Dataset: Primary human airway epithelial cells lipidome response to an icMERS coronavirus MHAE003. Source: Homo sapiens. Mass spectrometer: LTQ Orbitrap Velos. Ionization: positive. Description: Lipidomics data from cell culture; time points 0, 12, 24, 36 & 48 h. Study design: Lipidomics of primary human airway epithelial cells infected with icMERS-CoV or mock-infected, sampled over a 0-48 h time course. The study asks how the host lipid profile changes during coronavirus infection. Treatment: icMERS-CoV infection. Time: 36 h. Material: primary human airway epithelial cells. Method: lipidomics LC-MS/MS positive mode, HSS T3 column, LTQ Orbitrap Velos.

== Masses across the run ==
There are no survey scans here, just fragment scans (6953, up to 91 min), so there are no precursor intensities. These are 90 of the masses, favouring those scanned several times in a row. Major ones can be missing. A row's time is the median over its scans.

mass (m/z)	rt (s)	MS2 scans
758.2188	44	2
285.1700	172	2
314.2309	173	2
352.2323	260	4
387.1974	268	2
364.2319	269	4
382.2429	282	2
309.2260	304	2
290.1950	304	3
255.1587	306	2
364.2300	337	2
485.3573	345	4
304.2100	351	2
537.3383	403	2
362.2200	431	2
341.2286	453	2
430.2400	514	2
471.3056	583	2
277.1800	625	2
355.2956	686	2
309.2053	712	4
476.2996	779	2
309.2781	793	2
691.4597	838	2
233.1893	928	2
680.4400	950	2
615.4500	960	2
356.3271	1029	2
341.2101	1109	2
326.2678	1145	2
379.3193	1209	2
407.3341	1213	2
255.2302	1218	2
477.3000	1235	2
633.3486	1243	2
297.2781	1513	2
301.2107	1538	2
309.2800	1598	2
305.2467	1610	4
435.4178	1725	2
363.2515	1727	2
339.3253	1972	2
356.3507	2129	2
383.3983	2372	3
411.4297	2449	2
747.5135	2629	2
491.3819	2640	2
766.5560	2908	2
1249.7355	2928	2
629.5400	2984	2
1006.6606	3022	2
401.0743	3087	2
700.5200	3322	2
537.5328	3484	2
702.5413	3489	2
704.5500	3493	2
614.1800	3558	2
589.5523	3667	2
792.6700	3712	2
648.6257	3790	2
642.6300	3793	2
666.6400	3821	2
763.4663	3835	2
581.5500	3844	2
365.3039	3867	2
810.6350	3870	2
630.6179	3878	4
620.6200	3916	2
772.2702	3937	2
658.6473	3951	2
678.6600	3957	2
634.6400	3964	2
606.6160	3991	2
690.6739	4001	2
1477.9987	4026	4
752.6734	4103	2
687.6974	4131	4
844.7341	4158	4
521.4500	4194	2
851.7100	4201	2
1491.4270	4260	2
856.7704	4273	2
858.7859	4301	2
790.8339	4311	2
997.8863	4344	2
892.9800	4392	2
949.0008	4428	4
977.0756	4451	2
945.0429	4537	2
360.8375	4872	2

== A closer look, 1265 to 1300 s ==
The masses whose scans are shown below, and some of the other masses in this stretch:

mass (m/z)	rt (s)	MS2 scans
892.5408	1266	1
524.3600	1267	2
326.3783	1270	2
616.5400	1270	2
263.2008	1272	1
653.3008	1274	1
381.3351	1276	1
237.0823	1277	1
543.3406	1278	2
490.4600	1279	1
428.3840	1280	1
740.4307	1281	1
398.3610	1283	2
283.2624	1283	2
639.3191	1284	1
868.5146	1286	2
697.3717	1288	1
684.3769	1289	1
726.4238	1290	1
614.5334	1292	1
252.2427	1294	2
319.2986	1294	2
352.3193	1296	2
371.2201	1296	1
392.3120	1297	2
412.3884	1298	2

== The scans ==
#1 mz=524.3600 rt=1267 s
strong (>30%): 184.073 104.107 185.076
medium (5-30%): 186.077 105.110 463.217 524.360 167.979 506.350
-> Best ion formula, uncertain: C26H53NO7P+. The selected precursor is its M+2 isotope peak.

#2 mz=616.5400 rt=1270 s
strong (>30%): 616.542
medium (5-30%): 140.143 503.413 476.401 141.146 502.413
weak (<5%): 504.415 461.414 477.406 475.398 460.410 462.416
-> Likely inorganic or metal-containing ion. This scan alone may not settle the call.

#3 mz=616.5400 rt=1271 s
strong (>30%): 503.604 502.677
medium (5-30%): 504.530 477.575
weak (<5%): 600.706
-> Likely inorganic or metal-containing ion.

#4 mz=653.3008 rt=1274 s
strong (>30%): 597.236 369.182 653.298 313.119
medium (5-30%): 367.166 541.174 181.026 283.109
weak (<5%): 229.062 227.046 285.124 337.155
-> Best ion formula, uncertain: C33H51O9P2+.
Peaks:
- m/z 653.298 C33H51O9P2+ (precursor)
- m/z 597.236 C29H43O9P2+
- m/z 541.174 C25H35O9P2+
- m/z 369.182 C19H30O5P+
- m/z 367.166 C19H28O5P+
- m/z 313.119 C15H22O5P+
- m/z 283.109 C14H20O4P+
- m/z 229.062 C10H14O4P+
- m/z 181.026 C5H10O5P+

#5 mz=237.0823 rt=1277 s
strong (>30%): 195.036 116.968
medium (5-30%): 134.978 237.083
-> Likely inorganic or metal-containing ion.

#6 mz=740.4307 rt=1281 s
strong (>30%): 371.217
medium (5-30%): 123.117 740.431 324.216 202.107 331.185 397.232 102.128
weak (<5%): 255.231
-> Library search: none. No confident formula. By mass alone: 123.117 C9H15+, 102.128 C6H16N+.

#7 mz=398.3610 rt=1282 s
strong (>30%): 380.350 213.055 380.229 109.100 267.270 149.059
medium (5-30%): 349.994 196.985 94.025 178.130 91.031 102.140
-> Ion formula C24H48NO3+; adduct and structure open.

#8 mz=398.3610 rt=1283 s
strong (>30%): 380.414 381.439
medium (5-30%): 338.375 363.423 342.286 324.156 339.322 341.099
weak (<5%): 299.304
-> Ion formula C24H48NO3+; adduct and structure open. This scan alone may not settle the call. Some main peaks are unassigned, so the spectrum may be mixed.

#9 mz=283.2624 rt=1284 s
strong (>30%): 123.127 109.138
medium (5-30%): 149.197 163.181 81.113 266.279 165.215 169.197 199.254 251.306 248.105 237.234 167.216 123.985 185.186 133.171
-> Ion formula C18H35O2+; adduct and structure open. This scan alone may not settle the call. Some main peaks are unassigned, so the spectrum may be mixed.

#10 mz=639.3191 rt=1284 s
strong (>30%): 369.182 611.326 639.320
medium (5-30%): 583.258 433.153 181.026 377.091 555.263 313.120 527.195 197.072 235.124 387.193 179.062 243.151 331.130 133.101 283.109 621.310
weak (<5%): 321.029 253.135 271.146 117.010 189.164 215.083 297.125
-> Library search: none. Ranked ion formulas (unconfirmed): C33H53O8P2+, score 0.44. Neutral losses: CO to 611.326, C4H8 to 583.258. By mass alone: 133.101 C10H13+.

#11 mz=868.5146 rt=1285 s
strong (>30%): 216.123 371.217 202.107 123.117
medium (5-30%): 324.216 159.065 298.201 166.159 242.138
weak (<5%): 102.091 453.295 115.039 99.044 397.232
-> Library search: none. No confident formula. By mass alone: 166.159 C11H20N+, 123.117 C9H15+.

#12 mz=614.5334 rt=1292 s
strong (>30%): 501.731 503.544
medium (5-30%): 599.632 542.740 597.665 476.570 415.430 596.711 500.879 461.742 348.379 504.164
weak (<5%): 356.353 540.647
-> Best ion formula, uncertain: C36H72NO6+.

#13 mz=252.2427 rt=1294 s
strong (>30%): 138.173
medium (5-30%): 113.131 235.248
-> Ion formula C15H30N3+; adduct and structure open. This scan alone may not settle the call. Some main peaks are unassigned, so the spectrum may be mixed.

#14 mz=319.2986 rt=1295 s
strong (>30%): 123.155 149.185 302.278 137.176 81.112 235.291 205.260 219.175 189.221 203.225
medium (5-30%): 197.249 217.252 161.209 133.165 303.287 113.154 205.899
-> Ion formula C22H39O+; adduct and structure open. This scan alone may not settle the call. Some main peaks are unassigned, so the spectrum may be mixed.

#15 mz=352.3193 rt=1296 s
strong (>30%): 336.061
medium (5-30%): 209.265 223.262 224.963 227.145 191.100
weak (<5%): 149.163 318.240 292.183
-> Best ion formula, uncertain: C22H42NO2+. Some main peaks are unassigned, so the spectrum may be mixed.

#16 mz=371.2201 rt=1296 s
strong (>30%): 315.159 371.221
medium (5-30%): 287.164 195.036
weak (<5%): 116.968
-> Best ion formula, uncertain: C23H31O4+.
Peaks:
- m/z 371.221 C23H31O4+ (precursor)
- m/z 315.159 C19H23O4+
- m/z 287.164 C18H23O3+

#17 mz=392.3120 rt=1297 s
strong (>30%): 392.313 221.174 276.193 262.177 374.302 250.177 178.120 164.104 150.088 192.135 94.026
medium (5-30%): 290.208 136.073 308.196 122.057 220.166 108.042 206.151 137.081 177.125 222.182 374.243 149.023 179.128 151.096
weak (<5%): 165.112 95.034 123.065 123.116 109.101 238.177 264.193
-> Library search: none. Ranked ion formulas (unconfirmed): C22H43NNaO3+, score 0.16. Neutral losses: H2O to 374.302.

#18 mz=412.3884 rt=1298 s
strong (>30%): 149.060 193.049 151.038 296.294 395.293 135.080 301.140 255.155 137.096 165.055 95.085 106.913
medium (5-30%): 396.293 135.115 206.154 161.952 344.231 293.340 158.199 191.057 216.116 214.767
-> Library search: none. No confident formula. By mass alone: 137.096 C9H13O+, 95.085 C7H11+.

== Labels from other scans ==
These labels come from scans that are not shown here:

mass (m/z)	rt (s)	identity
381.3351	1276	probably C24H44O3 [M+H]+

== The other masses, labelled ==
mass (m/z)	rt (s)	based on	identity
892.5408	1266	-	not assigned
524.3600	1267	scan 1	perhaps an isotope peak of C26H53NO7P+
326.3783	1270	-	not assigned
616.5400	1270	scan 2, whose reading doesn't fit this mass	not assigned
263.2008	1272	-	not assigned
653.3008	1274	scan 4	tentatively C33H51O9P2+
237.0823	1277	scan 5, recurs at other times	probably an inorganic or metal-containing ion (perhaps background, or a peak's tail)
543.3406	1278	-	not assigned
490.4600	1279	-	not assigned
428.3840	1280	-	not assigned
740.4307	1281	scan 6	not assigned
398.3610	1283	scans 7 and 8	probably C24H48NO3+
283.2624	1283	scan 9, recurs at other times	probably C18H35O2+ (the spectrum may be mixed) (perhaps background, or a peak's tail)
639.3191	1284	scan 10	not assigned
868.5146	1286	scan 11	not assigned
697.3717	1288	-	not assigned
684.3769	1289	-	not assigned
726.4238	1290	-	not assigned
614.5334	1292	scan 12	tentatively C36H72NO6+
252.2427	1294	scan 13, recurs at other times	probably C15H30N3+ (the spectrum may be mixed) (perhaps background, or a peak's tail)
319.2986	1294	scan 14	probably C22H39O+ (the spectrum may be mixed)
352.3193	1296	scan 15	tentatively C22H42NO2+ (the spectrum may be mixed)
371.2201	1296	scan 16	tentatively C23H31O4+
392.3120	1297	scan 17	not assigned
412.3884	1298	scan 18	not assigned